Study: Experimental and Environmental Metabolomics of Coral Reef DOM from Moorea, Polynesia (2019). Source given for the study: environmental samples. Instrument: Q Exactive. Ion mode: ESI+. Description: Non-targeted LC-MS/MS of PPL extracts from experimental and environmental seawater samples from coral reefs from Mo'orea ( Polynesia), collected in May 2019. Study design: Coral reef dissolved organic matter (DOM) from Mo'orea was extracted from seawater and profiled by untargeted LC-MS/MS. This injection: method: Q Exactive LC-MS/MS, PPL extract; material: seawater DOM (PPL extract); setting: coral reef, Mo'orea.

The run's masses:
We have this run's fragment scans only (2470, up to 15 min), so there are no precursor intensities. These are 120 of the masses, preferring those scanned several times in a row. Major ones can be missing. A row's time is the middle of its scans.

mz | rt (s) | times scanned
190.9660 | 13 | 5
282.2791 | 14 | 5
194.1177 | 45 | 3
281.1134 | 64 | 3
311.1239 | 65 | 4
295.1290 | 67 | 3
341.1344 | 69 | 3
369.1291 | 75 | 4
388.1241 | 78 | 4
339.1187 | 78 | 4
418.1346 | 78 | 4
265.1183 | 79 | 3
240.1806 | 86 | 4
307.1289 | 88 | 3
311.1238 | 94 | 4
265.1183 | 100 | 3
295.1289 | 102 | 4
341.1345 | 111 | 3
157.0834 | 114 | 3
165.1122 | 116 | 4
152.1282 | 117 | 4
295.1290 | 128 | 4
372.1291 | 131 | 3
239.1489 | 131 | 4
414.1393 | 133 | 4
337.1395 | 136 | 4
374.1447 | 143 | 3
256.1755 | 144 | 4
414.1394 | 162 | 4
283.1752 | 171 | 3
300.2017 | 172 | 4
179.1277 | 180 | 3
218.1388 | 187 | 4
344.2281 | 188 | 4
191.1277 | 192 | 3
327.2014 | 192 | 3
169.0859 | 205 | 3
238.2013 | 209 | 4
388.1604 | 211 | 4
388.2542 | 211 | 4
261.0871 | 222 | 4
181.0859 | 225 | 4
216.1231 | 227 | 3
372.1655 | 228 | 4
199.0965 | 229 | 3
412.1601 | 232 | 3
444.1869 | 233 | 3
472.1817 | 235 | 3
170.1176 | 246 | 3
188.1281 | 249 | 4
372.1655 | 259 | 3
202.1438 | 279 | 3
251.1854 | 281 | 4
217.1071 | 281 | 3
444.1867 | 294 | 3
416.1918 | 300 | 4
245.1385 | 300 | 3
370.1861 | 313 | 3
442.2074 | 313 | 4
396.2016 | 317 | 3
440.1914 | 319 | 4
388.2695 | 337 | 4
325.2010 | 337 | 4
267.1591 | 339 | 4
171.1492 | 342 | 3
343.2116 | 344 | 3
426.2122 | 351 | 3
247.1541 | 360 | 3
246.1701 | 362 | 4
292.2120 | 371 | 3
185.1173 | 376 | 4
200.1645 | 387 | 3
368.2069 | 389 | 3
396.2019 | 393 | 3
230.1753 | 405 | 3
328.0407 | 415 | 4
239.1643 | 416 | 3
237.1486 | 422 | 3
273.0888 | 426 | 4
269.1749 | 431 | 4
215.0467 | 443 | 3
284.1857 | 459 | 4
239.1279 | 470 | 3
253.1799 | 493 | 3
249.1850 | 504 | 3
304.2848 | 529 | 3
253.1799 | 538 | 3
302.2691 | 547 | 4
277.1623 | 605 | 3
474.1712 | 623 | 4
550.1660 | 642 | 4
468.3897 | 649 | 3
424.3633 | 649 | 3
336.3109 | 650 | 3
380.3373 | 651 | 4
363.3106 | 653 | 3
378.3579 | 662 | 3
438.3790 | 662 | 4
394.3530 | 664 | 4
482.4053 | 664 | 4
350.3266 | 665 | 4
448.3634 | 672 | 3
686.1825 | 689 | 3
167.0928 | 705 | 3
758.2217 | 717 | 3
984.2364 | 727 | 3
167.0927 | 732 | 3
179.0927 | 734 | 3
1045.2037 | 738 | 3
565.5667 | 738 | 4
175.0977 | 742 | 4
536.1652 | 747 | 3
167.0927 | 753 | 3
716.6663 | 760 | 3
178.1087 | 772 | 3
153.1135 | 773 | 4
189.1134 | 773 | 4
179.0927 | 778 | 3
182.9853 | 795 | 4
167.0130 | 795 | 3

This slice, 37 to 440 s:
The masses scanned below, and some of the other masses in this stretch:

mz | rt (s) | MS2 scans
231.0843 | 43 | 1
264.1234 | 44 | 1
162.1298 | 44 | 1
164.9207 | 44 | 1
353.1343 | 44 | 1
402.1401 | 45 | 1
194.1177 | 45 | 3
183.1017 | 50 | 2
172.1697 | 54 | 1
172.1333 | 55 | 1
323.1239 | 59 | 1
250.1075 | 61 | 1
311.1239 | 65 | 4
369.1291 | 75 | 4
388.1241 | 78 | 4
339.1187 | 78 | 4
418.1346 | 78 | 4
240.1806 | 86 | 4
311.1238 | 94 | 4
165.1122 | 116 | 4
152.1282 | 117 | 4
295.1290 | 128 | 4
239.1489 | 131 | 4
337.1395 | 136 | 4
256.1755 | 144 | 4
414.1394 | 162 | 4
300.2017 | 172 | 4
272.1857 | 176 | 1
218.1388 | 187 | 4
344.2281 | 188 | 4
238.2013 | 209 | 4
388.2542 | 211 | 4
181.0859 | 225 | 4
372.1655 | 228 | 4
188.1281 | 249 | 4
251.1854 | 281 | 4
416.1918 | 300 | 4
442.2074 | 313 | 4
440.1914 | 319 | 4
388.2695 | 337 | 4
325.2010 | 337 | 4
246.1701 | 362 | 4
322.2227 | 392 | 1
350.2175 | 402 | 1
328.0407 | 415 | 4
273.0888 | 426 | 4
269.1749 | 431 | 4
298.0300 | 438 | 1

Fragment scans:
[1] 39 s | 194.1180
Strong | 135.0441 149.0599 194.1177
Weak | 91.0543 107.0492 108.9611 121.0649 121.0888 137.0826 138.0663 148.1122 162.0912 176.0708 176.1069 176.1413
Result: Composition C11H16NO2+; not identified further.
Peak formulas, by exact mass:
135.0441: C8H7O2+ loss of C3H9N
148.1122: C10H14N+ loss of CH2O2
149.0599: C9H9O2+ loss of C2H7N
176.1069: C11H14NO+ loss of H2O
194.1177: C11H16NO2+ precursor

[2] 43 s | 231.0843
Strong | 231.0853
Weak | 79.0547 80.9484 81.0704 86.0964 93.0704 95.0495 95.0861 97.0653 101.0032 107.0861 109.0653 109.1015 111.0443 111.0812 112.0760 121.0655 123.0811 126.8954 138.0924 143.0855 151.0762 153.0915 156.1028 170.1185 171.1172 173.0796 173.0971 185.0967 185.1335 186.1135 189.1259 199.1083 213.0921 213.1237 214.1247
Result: Low-mass fragments fit 171.1172 C13H15+, 143.0855 C11H11+, 112.0760 C6H10NO+, 107.0861 C8H11+, 95.0495 C6H7O+, 93.0704 C7H9+, 79.0547 C6H7+. No formula scored well. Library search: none.

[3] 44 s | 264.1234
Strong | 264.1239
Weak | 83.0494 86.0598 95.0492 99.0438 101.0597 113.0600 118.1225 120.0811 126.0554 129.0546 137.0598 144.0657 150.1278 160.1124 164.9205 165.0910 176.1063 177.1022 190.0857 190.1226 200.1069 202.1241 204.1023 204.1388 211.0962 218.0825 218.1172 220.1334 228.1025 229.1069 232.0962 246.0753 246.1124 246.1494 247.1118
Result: Composition C14H18NO4+; not identified further.
Peak formulas, by exact mass:
83.0494: C5H7O+ loss of C9H11NO3
86.0598: C4H8NO+ loss of C10H10O3
95.0492: C6H7O+ loss of C8H11NO3
99.0438: C5H7O2+ loss of C9H11NO2
101.0597: C5H9O2+ loss of C9H9NO2
113.0600: C6H9O2+ loss of C8H9NO2
120.0811: C8H10N+ loss of C6H8O4
126.0554: C6H8NO2+ loss of C8H10O2
129.0546: C6H9O3+ loss of C8H9NO
137.0598: C8H9O2+ loss of C6H9NO2
144.0657: C6H10NO3+ loss of C8H8O
150.1278: C10H16N+ loss of C4H2O4
160.1124: C11H14N+ loss of C3H4O4
165.0910: C10H13O2+ loss of C4H5NO2
176.1063: C11H14NO+ loss of C3H4O3
190.0857: C11H12NO2+ loss of C3H6O2
190.1226: C12H16NO+ loss of C2H2O3
200.1069: C13H14NO+ loss of CH2O2 + H2O
204.1023: C12H14NO2+ loss of C2H4O2
211.0962: C11H15O4+ loss of C3H3N
218.1172: C13H16NO2+ loss of CH2O2
220.1334: C13H18NO2+ loss of CO2
228.1025: C14H14NO2+ loss of 2 H2O
232.0962: C13H14NO3+ loss of CH4O
246.1124: C14H16NO3+ loss of H2O
264.1239: C14H18NO4+ precursor

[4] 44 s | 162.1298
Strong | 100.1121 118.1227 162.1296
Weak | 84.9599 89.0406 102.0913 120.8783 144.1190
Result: Precursor loses H2O to 144.1190. Low-mass fragments fit 100.1121 C6H14N+. No formula scored well. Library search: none.

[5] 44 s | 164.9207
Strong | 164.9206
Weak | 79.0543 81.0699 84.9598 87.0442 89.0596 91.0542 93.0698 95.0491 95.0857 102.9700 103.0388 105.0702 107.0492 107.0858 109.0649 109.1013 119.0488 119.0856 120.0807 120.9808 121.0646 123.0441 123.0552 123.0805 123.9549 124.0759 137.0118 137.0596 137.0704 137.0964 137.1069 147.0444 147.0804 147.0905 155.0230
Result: No formula scored well. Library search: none.

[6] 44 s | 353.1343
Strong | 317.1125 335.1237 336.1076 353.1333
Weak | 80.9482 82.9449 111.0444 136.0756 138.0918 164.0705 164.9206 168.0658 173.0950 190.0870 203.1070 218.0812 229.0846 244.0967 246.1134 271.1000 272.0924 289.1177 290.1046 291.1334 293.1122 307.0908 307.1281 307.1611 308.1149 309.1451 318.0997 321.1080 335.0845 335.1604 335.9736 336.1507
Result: Tentative composition C16H21N2O7+.
Peak formulas, by exact mass:
111.0444: C6H7O2+
136.0756: C8H10NO+
138.0918: C8H12NO+
164.0705: C9H10NO2+ loss of C7H11NO5
168.0658: C8H10NO3+ loss of C8H11NO4
190.0870: C11H12NO2+ loss of C5H9NO5
203.1070: C13H15O2+ loss of C3H6N2O5
218.0812: C12H12NO3+ loss of C4H9NO4
244.0967: C14H14NO3+ loss of C2H7NO4
246.1134: C14H16NO3+ loss of C2H5NO4
272.0924: C15H14NO4+
289.1177: C15H17N2O4+ loss of CH2O2 + H2O
291.1334: C15H19N2O4+ loss of CH2O3
307.1281: C15H19N2O5+ loss of CH2O2
309.1451: C15H21N2O5+ loss of CO2
317.1125: C16H17N2O5+ loss of 2 H2O
321.1080: C15H17N2O6+ loss of CH4O
335.1237: C16H19N2O6+ loss of H2O
336.1076: C16H18NO7+ loss of NH3
353.1333: C16H21N2O7+ precursor

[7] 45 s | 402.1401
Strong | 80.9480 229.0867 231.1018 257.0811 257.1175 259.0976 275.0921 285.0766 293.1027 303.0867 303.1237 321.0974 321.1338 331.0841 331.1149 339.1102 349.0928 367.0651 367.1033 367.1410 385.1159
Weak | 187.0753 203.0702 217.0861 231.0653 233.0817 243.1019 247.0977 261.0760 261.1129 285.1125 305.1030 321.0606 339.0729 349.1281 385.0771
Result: Likely formula C17H20O10 ([M+NH4]+, ion C17H24NO10+).
Peak formulas, by exact mass:
187.0753: C12H11O2+
203.0702: C12H11O3+ loss of C5H13NO7
217.0861: C13H13O3+ loss of C4H11NO7
229.0867: C14H13O3+
231.1018: C14H15O3+ loss of C3H9NO7
233.0817: C13H13O4+ loss of C4H11NO6
243.1019: C15H15O3+
257.0811: C15H13O4+
257.1175: C16H17O3+
259.0976: C15H15O4+
261.0760: C14H13O5+
261.1129: C15H17O4+ loss of C2H7NO6
275.0921: C15H15O5+
285.0766: C16H13O5+
293.1027: C15H17O6+ loss of C2H7NO4
303.0867: C16H15O6+
305.1030: C16H17O6+
321.0606: C15H13O8+
321.0974: C16H17O7+
349.0928: C17H17O8+ loss of 2 H2O + NH3
367.1033: C17H19O9+ loss of H2O + NH3

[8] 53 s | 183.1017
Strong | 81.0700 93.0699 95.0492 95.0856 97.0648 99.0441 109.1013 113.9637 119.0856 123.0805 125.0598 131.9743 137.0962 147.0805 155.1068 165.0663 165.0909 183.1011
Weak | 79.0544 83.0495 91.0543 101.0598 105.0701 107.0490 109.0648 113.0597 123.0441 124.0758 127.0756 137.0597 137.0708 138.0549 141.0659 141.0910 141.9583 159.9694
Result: Composition C10H15O3+; not identified further.
Peak formulas, by exact mass:
79.0544: C6H7+ loss of C4H8O3
81.0700: C6H9+ loss of C4H6O3
83.0495: C5H7O+ loss of C5H8O2
91.0543: C7H7+ loss of C3H8O3
93.0699: C7H9+ loss of C3H6O3
95.0492: C6H7O+ loss of C4H8O2
95.0856: C7H11+ loss of C3H4O3
97.0648: C6H9O+ loss of C4H6O2
99.0441: C5H7O2+ loss of C5H8O
101.0598: C5H9O2+ loss of C5H6O
105.0701: C8H9+ loss of C2H6O3
107.0490: C7H7O+ loss of C3H8O2
109.0648: C7H9O+ loss of C3H6O2
109.1013: C8H13+ loss of C2H2O3
113.0597: C6H9O2+ loss of C4H6O
119.0856: C9H11+ loss of CH2O2 + H2O
123.0441: C7H7O2+ loss of C3H8O
123.0805: C8H11O+ loss of C2H4O2
125.0598: C7H9O2+ loss of C3H6O
127.0756: C7H11O2+ loss of C3H4O
137.0597: C8H9O2+ loss of C2H6O
137.0962: C9H13O+ loss of CH2O2
141.0910: C8H13O2+ loss of C2H2O
147.0805: C10H11O+ loss of 2 H2O
155.1068: C9H15O2+ loss of CO
165.0909: C10H13O2+ loss of H2O
183.1011: C10H15O3+ precursor

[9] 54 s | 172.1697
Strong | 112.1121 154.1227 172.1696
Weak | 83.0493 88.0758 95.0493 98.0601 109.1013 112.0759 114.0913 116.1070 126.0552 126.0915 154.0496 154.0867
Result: Likely formula C10H21NO ([M+H]+, ion C10H22NO+).
Peak formulas, by exact mass:
83.0493: C5H7O+
109.1013: C8H13+
112.1121: C7H14N+ loss of C3H8O
114.0913: C6H12NO+ loss of C4H10
116.1070: C6H14NO+ loss of C4H8
172.1696: C10H22NO+ precursor

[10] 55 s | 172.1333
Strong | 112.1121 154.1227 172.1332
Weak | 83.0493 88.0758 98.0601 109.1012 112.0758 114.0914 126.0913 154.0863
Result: Likely formula C9H17NO2 ([M+H]+, ion C9H18NO2+).
Peak formulas, by exact mass:
83.0493: C5H7O+ loss of C4H11NO
109.1012: C8H13+ loss of CH5NO2
112.0758: C6H10NO+ loss of C3H8O
112.1121: C7H14N+ loss of C2H4O2
154.1227: C9H16NO+ loss of H2O
172.1332: C9H18NO2+ precursor

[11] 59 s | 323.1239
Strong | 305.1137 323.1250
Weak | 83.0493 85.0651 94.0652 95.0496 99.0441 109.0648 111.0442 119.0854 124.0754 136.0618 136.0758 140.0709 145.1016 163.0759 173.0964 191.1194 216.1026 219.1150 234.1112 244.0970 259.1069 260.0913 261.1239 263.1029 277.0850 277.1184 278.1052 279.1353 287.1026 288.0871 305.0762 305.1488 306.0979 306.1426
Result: Composition C15H19N2O6+; not identified further.
Peak formulas, by exact mass:
83.0493: C5H7O+
85.0651: C5H9O+
94.0652: C6H8N+
95.0496: C6H7O+
99.0441: C5H7O2+
109.0648: C7H9O+
111.0442: C6H7O2+
119.0854: C9H11+
124.0754: C7H10NO+ loss of C8H9NO5
136.0758: C8H10NO+ loss of C7H9NO5
140.0709: C7H10NO2+ loss of C8H9NO4
145.1016: C11H13+ loss of C4H6N2O6
163.0759: C10H11O2+ loss of C5H8N2O4
173.0964: C12H13O+ loss of C3H6N2O5
216.1026: C13H14NO2+ loss of C2H5NO4
244.0970: C14H14NO3+ loss of CH5NO3
259.1069: C14H15N2O3+ loss of CH2O2 + H2O
260.0913: C14H14NO4+ loss of CH5NO2
261.1239: C14H17N2O3+ loss of CH2O3
263.1029: C13H15N2O4+ loss of C2H4O2
277.1184: C14H17N2O4+ loss of CH2O2
287.1026: C15H15N2O4+ loss of 2 H2O
288.0871: C15H14NO5+ loss of H2O + NH3
305.1137: C15H17N2O5+ loss of H2O
306.0979: C15H16NO6+ loss of NH3
323.1250: C15H19N2O6+ precursor

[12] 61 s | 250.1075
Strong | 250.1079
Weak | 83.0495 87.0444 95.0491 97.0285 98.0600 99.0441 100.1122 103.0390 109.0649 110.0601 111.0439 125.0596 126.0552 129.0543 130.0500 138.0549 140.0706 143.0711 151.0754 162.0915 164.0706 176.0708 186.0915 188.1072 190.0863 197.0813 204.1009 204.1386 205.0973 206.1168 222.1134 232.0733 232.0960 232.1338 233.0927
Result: Composition C13H16NO4+; not identified further.
Peak formulas, by exact mass:
83.0495: C5H7O+ loss of C8H9NO3
87.0444: C4H7O2+ loss of C9H9NO2
95.0491: C6H7O+ loss of C7H9NO3
97.0285: C5H5O2+ loss of C8H11NO2
98.0600: C5H8NO+ loss of C8H8O3
99.0441: C5H7O2+ loss of C8H9NO2
103.0390: C4H7O3+ loss of C9H9NO
109.0649: C7H9O+ loss of C6H7NO3
110.0601: C6H8NO+ loss of C7H8O3
111.0439: C6H7O2+ loss of C7H9NO2
125.0596: C7H9O2+ loss of C6H7NO2
126.0552: C6H8NO2+ loss of C7H8O2
129.0543: C6H9O3+ loss of C7H7NO
130.0500: C5H8NO3+ loss of C8H8O
138.0549: C7H8NO2+ loss of C6H8O2
140.0706: C7H10NO2+ loss of C6H6O2
143.0711: C7H11O3+ loss of C6H5NO
151.0754: C9H11O2+ loss of C4H5NO2
162.0915: C10H12NO+ loss of C3H4O3
164.0706: C9H10NO2+ loss of C4H6O2
176.0708: C10H10NO2+ loss of C3H6O2
186.0915: C12H12NO+ loss of CH2O2 + H2O
188.1072: C12H14NO+ loss of CH2O3
190.0863: C11H12NO2+ loss of C2H4O2
197.0813: C10H13O4+ loss of C3H3N
206.1168: C12H16NO2+ loss of CO2
222.1134: C12H16NO3+ loss of CO
232.0733: C13H12O4+•
232.0960: C13H14NO3+ loss of H2O
250.1079: C13H16NO4+ precursor

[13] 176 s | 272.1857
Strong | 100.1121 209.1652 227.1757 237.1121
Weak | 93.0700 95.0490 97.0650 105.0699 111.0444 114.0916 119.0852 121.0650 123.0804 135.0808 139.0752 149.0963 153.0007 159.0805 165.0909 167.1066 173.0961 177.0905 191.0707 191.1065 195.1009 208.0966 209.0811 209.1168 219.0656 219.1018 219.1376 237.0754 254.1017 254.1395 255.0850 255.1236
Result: Tentative composition C14H26NO4+. The call may need more than this one scan. Much of the strong signal is not assigned to this ion.

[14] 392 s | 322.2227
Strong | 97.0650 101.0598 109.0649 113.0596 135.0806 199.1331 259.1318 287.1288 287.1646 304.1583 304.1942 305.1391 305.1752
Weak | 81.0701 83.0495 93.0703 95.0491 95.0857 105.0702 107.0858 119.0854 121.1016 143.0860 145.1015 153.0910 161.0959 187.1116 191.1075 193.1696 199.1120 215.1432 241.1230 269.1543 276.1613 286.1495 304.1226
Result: Tentative composition C15H32NO6+. This ion alone may not settle the call.

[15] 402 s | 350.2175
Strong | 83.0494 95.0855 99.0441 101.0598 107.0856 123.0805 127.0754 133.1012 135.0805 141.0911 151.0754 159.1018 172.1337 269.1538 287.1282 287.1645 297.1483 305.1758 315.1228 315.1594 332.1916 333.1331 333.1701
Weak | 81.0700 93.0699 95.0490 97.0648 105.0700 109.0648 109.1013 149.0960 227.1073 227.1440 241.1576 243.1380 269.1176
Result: Tentative composition C16H32NO7+. This scan alone may not settle the call.

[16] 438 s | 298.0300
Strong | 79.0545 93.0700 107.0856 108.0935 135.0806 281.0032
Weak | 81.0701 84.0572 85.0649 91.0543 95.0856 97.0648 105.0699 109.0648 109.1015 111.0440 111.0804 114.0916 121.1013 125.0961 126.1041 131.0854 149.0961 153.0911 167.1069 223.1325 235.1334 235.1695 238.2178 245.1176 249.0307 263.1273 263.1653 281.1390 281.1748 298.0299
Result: Precursor loses NH3 to 281.0032. Candidate ion formulas, none certain: C13H13ClNO3S+ 0.52. Assuming C13H13ClNO3S+: fragment formulas: 281.0032 C13H10ClO3S+, 249.0307 C13H10ClO3+, 149.0961 C10H13O+, 135.0806 C9H11O+, 131.0854 C10H11+, 111.0804 C7H11O+, 111.0440 C6H7O2+, 109.0648 C7H9O+, 107.0856 C8H11+, 105.0699 C8H9+, 97.0648 C6H9O+, 95.0856 C7H11+, 93.0700 C7H9+, 91.0543 C7H7+, 85.0649 C5H9O+, 81.0701 C6H9+, 79.0545 C6H7+. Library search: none.

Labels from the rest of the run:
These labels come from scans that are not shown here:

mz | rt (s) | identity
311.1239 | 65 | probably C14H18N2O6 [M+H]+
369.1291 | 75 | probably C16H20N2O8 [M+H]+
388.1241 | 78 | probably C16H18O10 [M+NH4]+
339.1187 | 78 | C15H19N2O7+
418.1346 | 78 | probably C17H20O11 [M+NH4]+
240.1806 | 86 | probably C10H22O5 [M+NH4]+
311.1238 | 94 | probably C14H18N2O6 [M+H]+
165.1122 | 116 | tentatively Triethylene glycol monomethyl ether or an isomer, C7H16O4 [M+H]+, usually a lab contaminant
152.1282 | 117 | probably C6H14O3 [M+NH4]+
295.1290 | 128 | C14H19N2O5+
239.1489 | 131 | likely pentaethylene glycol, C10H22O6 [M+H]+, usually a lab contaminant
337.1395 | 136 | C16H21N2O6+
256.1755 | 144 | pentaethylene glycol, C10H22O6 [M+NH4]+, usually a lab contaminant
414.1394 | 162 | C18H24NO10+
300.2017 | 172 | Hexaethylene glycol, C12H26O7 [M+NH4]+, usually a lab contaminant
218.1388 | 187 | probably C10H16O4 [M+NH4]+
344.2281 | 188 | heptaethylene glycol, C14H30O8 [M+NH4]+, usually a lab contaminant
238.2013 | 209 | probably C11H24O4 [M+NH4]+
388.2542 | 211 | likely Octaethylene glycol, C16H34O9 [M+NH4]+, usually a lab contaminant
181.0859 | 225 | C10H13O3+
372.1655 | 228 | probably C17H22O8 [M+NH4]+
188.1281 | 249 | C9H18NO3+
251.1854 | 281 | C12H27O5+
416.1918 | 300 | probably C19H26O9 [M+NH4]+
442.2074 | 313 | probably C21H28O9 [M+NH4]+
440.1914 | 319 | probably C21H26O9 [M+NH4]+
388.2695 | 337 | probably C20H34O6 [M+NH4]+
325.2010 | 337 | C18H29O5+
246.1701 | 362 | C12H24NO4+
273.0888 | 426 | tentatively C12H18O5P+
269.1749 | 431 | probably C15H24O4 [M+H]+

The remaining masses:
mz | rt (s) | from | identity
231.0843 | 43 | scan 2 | not assigned
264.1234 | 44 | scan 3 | C14H18NO4+
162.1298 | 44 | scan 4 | not assigned
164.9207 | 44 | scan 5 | not assigned
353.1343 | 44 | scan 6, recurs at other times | tentatively C16H21N2O7+ (perhaps background, or a peak's tail)
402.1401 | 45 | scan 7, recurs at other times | probably C17H20O10 [M+NH4]+ (perhaps background, or a peak's tail)
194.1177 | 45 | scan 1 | C11H16NO2+
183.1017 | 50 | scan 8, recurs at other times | C10H15O3+ (perhaps background, or a peak's tail)
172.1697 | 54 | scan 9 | probably C10H21NO [M+H]+
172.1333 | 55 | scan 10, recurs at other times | probably C9H17NO2 [M+H]+ (perhaps background, or a peak's tail)
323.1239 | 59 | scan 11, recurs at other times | C15H19N2O6+ (perhaps background, or a peak's tail)
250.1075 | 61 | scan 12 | C13H16NO4+
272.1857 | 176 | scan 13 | tentatively C14H26NO4+ (the spectrum may be mixed)
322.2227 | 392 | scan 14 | tentatively C15H32NO6+
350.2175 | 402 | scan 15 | tentatively C16H32NO7+
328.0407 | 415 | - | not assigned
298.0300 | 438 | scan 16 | not assigned